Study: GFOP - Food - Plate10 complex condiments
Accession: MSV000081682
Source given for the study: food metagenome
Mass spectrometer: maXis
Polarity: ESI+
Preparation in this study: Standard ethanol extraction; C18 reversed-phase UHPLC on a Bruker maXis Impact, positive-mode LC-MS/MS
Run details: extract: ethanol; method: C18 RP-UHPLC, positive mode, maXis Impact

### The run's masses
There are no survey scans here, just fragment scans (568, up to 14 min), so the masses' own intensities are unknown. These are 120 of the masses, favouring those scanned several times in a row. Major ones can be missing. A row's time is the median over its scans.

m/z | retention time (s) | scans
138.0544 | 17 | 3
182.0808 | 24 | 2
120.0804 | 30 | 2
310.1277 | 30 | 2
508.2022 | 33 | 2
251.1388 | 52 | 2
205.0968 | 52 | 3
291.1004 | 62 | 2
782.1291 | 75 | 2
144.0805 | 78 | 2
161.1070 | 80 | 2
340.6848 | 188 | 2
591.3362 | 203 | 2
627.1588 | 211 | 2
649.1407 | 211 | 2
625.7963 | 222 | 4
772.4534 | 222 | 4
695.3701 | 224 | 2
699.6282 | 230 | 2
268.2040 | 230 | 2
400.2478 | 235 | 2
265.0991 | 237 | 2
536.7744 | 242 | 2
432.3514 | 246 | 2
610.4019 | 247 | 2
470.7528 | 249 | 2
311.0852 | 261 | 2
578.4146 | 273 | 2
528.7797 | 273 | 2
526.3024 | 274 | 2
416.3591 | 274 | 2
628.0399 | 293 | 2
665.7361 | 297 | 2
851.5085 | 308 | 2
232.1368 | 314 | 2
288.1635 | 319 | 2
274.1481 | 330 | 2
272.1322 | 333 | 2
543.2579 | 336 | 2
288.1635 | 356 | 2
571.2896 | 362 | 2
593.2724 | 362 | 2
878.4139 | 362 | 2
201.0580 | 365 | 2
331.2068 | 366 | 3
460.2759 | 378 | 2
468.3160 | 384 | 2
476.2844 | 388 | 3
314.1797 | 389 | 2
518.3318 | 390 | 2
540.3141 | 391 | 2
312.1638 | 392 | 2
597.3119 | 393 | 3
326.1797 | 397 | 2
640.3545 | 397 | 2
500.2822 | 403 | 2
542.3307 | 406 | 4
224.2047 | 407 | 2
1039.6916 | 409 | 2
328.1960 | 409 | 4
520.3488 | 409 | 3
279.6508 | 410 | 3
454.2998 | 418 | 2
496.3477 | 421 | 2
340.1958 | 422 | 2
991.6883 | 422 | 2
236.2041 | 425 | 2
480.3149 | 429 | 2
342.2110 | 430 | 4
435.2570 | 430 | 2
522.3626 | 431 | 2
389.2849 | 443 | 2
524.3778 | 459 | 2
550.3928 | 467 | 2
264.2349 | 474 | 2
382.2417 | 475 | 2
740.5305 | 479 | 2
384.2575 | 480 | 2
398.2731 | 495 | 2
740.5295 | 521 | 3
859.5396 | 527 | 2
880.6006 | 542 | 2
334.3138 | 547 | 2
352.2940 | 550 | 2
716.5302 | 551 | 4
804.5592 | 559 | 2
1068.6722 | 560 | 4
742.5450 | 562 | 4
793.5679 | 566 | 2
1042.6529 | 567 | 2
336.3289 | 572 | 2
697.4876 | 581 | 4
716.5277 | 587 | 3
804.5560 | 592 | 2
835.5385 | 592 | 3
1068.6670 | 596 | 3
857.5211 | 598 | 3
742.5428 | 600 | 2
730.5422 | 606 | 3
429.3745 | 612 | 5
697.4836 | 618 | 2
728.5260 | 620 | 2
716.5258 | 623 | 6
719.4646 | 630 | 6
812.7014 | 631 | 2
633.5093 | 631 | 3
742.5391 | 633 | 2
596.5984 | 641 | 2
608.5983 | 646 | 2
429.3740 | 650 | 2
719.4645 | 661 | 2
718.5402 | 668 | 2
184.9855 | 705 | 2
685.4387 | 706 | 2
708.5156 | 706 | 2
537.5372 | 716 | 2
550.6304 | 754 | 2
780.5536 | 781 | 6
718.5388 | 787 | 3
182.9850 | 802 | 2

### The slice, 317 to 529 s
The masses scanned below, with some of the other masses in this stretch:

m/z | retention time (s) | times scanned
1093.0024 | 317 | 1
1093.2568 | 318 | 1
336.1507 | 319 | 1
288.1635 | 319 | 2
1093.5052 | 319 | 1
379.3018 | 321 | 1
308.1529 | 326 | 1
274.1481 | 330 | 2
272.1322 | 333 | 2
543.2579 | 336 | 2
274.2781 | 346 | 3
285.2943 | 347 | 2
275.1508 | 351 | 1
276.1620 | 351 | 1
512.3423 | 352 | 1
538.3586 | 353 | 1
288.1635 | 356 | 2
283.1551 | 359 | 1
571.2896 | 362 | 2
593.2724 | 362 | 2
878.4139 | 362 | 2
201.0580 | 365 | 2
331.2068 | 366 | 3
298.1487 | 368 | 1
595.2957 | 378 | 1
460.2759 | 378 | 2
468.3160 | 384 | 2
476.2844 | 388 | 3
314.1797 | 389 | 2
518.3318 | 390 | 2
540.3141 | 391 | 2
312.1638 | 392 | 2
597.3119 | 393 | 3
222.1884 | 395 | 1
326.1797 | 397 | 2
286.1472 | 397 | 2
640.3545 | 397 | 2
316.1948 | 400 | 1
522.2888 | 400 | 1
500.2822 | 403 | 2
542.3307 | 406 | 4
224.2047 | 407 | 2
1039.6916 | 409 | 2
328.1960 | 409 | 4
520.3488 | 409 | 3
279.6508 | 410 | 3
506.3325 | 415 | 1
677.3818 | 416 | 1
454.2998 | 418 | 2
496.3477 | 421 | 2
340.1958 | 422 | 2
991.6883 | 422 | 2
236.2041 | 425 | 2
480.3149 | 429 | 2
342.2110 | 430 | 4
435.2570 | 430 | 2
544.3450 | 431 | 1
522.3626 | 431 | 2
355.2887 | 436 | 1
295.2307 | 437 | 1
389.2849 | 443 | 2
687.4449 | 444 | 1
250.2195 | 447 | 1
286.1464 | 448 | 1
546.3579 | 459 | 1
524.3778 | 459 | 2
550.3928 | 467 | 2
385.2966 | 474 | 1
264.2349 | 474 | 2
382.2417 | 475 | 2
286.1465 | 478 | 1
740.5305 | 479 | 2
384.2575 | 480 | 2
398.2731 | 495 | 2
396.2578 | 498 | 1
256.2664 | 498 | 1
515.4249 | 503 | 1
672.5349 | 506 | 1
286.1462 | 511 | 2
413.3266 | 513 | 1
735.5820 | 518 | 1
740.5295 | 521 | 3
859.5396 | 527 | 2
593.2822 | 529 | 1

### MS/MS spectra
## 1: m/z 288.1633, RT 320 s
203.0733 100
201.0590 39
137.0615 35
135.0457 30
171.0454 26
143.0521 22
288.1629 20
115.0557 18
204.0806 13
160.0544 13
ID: Ion formula C17H22NO3+; adduct and structure open. This scan alone may not settle the call.

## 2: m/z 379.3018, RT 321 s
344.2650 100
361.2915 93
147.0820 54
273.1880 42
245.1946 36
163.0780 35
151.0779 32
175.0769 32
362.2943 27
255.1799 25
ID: Best ion formula, uncertain: C22H39N2O3+.

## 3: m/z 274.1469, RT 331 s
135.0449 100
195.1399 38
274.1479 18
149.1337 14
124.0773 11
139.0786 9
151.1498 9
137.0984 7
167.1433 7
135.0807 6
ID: Best ion formula, uncertain: C16H20NO3+. This scan alone may not settle the call.
Annotated peaks:
149.1337 = C11H17+
135.0807 = C9H11O+
135.0449 = C8H7O2+
124.0773 = C7H10NO+

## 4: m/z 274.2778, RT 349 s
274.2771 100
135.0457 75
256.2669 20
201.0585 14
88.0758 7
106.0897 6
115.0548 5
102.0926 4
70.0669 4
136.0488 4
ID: Best ion formula, uncertain: C16H36NO2+. This scan alone may not settle the call.

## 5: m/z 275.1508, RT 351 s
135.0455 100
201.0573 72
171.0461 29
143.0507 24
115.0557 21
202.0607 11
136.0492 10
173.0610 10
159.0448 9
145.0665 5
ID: Best ion formula, uncertain: C16H20NO3+. The selected precursor is its M+1 isotope peak.

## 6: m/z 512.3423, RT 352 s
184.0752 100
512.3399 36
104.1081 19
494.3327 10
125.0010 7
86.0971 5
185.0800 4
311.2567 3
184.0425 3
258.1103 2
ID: Tentatively the lipid LPC 16:0;O (C24H50NO8P, [M+H]+).
Annotated peaks:
512.3399 = precursor
125.0010 = C2H6O4P+
104.1081 = C5H14NO+
86.0971 = C5H12N+

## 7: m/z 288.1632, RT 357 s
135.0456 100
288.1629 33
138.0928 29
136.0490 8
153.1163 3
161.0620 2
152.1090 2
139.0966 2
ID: Tentatively Piperanine, O=C(C=CCCc1ccc2c(c1)OCO2)N1CCCCC1 (C17H21NO3, [M+H]+). Likely class: Benzodioxoles. This scan alone may not settle the call.
Annotated peaks:
138.0928 = C8H12NO+
135.0456 = C8H7O2+
Chance of each structure for C17H21NO3 [M+H]+:
0.70 Piperanine, O=C(C=CCCc1ccc2c(c1)OCO2)N1CCCCC1
0.30 other

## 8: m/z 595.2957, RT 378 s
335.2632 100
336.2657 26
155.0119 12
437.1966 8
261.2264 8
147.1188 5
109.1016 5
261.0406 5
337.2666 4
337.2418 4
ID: Ion formula C27H48O12P+; adduct and structure open. This scan alone may not settle the call.

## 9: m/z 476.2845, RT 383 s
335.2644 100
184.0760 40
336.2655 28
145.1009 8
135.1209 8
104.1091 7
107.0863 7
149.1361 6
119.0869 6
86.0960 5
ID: Ion formula C23H43NO7P+; adduct and structure open.

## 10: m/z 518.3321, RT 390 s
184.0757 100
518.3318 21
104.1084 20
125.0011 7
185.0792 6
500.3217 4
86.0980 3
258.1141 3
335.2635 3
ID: C26H49NO7P+; most likely C26H48NO7P as [M+H]+. No structure assigned. Likely class: Glycerophospholipids.
Annotated peaks:
184.0757 = C12H10NO+
125.0011 = C2H6O4P+
104.1084 = C5H14NO+

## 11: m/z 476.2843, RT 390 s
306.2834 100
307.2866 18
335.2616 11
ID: Best ion formula, uncertain: C23H43NO7P+.

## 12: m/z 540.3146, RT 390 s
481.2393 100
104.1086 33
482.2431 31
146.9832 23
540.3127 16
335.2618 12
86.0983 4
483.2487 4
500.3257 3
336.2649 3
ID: Appears at about the same time as scan 10, and together they fit one molecule, C26H48NO7P, as [M+H]+ there and [M+Na]+ here. That would make the ion C26H48NNaO7P+.

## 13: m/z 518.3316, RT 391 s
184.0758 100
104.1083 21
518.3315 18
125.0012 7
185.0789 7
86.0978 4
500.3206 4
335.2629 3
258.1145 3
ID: C26H49NO7P+; most likely C26H48NO7P as [M+H]+. No structure assigned. Likely class: Glycerophospholipids.
Annotated peaks:
184.0758 = C12H10NO+
125.0012 = C2H6O4P+
104.1083 = C5H14NO+
86.0978 = C5H12N+

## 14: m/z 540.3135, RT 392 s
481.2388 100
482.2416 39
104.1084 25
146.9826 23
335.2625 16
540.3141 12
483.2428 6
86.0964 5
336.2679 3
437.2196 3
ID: Comes out with scan 10, and together they fit one molecule, C26H48NO7P, as [M+H]+ there and [M+Na]+ here. So this ion is probably C26H48NNaO7P+.
Annotated peaks:
104.1084 = C5H14NO+
86.0964 = C5H12N+

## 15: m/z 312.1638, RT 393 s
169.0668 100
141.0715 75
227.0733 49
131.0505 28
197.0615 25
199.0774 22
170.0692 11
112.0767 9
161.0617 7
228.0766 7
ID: Best ion formula, uncertain: C16H26NO3S+.
Annotated peaks:
227.0733 = C11H15O3S+
199.0774 = C10H15O2S+
197.0615 = C10H13O2S+
161.0617 = C7H13O2S+
131.0505 = C9H7O+
112.0767 = C6H10NO+

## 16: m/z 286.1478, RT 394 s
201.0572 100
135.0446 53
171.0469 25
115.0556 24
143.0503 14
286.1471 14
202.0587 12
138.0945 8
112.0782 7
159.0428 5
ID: Ion formula C17H20NO3+; adduct and structure open.

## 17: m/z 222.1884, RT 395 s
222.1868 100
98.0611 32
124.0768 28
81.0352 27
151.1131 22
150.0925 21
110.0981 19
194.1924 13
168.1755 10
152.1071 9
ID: Likely the lipid FA 10:2 amide of pyrrolidine (C14H23NO, [M+H]+).
Annotated peaks:
222.1868 = precursor
194.1924 = C13H24N+
168.1755 = C11H22N+
152.1071 = C9H14NO+
151.1131 = C10H15O+
150.0925 = C9H12NO+
124.0768 = C7H10NO+
110.0981 = C7H12N+
98.0611 = C5H8NO+
81.0352 = C5H5O+

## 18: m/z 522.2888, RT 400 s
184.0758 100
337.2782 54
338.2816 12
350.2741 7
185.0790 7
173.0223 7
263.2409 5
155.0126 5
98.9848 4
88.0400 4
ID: Tentatively the lipid LPS 18:2 (C24H44NO9P, [M+H]+).
Annotated peaks:
184.0758 = C12H10NO+
98.9848 = H4O4P+

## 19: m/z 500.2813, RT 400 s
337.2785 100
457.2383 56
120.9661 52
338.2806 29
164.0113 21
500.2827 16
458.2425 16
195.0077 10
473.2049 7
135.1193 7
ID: Best ion formula, uncertain: C23H44NNaO7P+. This scan alone may not settle the call.

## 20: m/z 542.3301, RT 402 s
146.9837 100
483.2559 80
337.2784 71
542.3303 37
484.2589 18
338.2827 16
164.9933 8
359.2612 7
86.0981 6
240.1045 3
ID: C26H50NNaO7P+; most likely C26H50NO7P as [M+Na]+. No structure assigned. Likely class: Glycerophospholipids.
Annotated peaks:
359.2612 = C23H35O3+
86.0981 = C5H12N+

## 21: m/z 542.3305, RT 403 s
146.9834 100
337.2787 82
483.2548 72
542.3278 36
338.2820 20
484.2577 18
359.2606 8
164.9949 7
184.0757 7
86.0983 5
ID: C26H50NNaO7P+; most likely C26H50NO7P as [M+Na]+. No structure assigned. Likely class: Glycerophospholipids.
Annotated peaks:
542.3278 = precursor
359.2606 = C23H35O3+
184.0757 = C12H10NO+

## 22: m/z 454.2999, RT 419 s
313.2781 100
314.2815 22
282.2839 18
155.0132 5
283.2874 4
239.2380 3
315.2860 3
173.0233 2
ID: Ion formula C21H45NO7P+; adduct and structure open. Some main peaks are unassigned, so the spectrum may be mixed.

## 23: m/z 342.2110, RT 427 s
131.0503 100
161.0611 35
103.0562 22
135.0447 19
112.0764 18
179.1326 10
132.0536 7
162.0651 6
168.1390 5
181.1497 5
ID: Best ion formula, uncertain: C21H28NO3+. Likely class: Benzodioxoles. This scan alone may not settle the call.
Annotated peaks:
168.1390 = C10H18NO+
161.0611 = C10H9O2+
135.0447 = C8H7O2+
131.0503 = C9H7O+
112.0764 = C6H10NO+

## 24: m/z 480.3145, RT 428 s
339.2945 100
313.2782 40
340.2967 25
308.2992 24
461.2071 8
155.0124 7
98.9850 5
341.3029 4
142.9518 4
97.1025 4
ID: Ion formula C23H47NO7P+; adduct and structure open. Some main peaks are unassigned, so the spectrum may be mixed.

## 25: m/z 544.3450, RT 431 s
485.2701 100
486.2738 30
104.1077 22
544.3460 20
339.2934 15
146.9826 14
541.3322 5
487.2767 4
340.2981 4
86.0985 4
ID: Ion formula C26H52NNaO7P+; adduct and structure open.

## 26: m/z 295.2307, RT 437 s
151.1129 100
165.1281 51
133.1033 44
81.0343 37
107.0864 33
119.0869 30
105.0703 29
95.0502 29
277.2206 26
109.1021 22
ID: Best ion formula, uncertain: C18H31O3+. This scan alone may not settle the call.
Annotated peaks:
165.1281 = C11H17O+
151.1129 = C10H15O+
119.0869 = C9H11+
109.1021 = C8H13+
107.0864 = C8H11+
105.0703 = C8H9+
95.0502 = C6H7O+
81.0343 = C5H5O+

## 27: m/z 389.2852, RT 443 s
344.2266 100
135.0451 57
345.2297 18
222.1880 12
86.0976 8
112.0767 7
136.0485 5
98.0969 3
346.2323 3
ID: Best ion formula, uncertain: C23H37N2O3+. This scan alone may not settle the call. Some main peaks are unassigned, so the spectrum may be mixed.

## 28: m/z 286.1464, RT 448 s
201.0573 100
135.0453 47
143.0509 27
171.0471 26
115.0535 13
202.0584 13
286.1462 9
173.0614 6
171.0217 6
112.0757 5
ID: Ion formula C17H20NO3+; adduct and structure open. This scan alone may not settle the call.

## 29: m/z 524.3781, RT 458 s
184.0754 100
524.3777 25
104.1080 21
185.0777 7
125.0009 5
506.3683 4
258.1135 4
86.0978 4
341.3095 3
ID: Best ion formula, uncertain: C26H55NO7P+. This scan alone may not settle the call.
Annotated peaks:
125.0009 = C2H6O4P+
104.1080 = C5H14NO+

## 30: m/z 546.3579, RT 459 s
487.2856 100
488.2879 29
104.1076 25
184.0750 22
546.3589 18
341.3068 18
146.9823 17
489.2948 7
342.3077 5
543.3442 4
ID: Tentatively the lipid LPC 18:0 (C26H54NO7P, [M+Na]+).

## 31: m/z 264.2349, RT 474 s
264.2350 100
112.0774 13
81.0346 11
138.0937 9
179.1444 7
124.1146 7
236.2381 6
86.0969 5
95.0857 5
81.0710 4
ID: Best ion formula, uncertain: C17H30NO+. This scan alone may not settle the call.
Annotated peaks:
264.2350 = precursor
236.2381 = C16H30N+
179.1444 = C12H19O+
112.0774 = C6H10NO+
95.0857 = C7H11+
86.0969 = C5H12N+
81.0710 = C6H9+
81.0346 = C5H5O+

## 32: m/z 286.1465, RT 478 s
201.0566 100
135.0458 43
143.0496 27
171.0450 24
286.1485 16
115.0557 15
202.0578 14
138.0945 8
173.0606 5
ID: Ion formula C17H20NO3+; adduct and structure open. This scan alone may not settle the call.

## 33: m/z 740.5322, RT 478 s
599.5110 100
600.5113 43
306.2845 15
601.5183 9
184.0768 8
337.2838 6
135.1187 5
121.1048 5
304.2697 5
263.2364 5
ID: Ion formula C41H75NO8P+; adduct and structure open. This scan alone may not settle the call.

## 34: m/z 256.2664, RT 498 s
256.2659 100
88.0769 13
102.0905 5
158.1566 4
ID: C16H34NO+; most likely C16H33NO as [M+H]+. No structure assigned. This scan alone may not settle the call.
Annotated peaks:
256.2659 = precursor
102.0905 = C5H12NO+
88.0769 = C4H10NO+

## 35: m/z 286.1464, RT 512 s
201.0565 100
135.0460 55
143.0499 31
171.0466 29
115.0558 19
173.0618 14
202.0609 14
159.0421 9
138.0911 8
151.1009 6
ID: Best ion formula, uncertain: C17H20NO3+. Likely class: Benzodioxoles. This scan alone may not settle the call.
Annotated peaks:
201.0565 = C12H9O3+
143.0499 = C10H7O+
138.0911 = C8H12NO+
115.0558 = C9H7+

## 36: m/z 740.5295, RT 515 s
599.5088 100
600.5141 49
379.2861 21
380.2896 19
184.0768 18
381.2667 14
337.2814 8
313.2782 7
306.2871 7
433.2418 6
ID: Ion formula C41H75NO8P+; adduct and structure open. Likely class: Glycerophospholipids. This scan alone may not settle the call.
Annotated peaks:
599.5088 = C39H67O4+
380.2896 = C19H43NO4P+
379.2861 = C23H39O4+
184.0768 = C12H10NO+

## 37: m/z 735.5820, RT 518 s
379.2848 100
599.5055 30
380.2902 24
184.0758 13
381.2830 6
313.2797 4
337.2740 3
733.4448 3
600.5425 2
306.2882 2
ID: Best ion formula, uncertain: C42H80NaO8+. This scan alone may not settle the call.

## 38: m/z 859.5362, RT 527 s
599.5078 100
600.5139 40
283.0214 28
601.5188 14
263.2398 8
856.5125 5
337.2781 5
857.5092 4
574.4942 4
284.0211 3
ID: Tentatively the lipid PI 36:4 (C45H79O13P, [M+H]+).
Annotated peaks:
599.5078 = C39H67O4+
263.2398 = C18H31O+

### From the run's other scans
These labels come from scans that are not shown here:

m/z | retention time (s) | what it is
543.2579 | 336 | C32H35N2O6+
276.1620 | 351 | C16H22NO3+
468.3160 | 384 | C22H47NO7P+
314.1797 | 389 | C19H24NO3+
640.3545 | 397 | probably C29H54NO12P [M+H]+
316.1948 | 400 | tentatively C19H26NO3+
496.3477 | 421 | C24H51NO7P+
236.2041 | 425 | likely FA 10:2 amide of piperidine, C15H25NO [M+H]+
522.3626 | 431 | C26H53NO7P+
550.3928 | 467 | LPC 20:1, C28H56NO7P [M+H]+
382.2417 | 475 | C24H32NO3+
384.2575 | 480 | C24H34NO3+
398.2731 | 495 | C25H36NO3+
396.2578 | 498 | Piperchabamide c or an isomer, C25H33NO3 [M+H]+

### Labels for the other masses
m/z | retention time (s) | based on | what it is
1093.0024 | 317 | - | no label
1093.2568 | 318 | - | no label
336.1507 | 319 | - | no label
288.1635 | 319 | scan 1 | probably C17H22NO3+
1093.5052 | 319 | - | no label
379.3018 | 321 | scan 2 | tentatively C22H39N2O3+
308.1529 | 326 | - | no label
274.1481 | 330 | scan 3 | tentatively C16H20NO3+
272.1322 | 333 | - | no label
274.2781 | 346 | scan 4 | tentatively C16H36NO2+
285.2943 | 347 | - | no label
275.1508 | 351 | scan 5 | perhaps an isotope peak of C16H20NO3+
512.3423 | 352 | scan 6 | tentatively LPC 16:0;O, C24H50NO8P [M+H]+
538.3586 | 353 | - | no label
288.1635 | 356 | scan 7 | tentatively Piperanine, C17H21NO3 [M+H]+
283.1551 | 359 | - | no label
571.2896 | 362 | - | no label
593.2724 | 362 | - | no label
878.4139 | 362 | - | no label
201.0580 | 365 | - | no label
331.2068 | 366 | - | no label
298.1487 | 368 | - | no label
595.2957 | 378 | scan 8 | probably C27H48O12P+
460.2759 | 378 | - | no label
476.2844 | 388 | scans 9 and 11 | probably C23H43NO7P+
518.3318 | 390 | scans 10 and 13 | probably C26H48NO7P [M+H]+
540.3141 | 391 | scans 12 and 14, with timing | probably [M+Na]+ of the molecule that gives 518.3318 (C26H48NO7P)
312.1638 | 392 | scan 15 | tentatively C16H26NO3S+
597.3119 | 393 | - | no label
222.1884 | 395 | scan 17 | likely FA 10:2 amide of pyrrolidine, C14H23NO [M+H]+
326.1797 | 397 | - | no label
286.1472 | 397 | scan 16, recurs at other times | probably C17H20NO3+ (perhaps background, or a peak's tail)
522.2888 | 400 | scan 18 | tentatively LPS 18:2, C24H44NO9P [M+H]+
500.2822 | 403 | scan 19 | tentatively C23H44NNaO7P+
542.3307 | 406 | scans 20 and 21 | probably C26H50NO7P [M+Na]+
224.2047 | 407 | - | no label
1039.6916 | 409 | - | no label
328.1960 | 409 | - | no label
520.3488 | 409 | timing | probably [M+H]+ of the molecule that gives 542.3307 (C26H50NO7P)
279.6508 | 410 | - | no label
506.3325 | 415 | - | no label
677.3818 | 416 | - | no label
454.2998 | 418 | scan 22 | probably C21H45NO7P+ (the spectrum may be mixed)
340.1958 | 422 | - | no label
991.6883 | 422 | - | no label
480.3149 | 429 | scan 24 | probably C23H47NO7P+ (the spectrum may be mixed)
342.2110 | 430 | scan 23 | tentatively C21H28NO3+
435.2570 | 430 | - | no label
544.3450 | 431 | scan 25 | probably C26H52NNaO7P+
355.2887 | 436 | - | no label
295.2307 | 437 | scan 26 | tentatively C18H31O3+
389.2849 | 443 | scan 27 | tentatively C23H37N2O3+ (the spectrum may be mixed)
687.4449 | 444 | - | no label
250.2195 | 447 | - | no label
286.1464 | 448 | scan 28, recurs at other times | probably C17H20NO3+ (perhaps background, or a peak's tail)
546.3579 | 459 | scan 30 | tentatively LPC 18:0, C26H54NO7P [M+Na]+
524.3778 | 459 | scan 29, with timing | probably [M+H]+ of the molecule that gives 546.3579 (tentatively LPC 18:0)
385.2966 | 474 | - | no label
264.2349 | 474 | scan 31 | tentatively C17H30NO+
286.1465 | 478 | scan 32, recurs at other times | probably C17H20NO3+ (perhaps background, or a peak's tail)
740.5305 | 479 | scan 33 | probably C41H75NO8P+
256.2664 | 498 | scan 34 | probably C16H33NO [M+H]+
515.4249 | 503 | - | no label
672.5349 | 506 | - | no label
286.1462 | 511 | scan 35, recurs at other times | tentatively C17H20NO3+ (perhaps background, or a peak's tail)
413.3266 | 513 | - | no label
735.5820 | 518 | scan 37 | tentatively C42H80NaO8+
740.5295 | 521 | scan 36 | probably C41H75NO8P+
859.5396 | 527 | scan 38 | tentatively PI 36:4, C45H79O13P [M+H]+
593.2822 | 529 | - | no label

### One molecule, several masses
- At 390 s, 2 masses probably come from one molecule, C26H48NO7P: 518.3318 [M+H]+ and 540.3141 [M+Na]+.
- At 406 s, 2 masses probably come from one molecule, C26H50NO7P: 542.3307 [M+Na]+ and 520.3488 [M+H]+.
- At 459 s, 2 masses probably come from one molecule, tentatively LPC 18:0 (C26H54NO7P): 546.3579 [M+Na]+ and 524.3778 [M+H]+.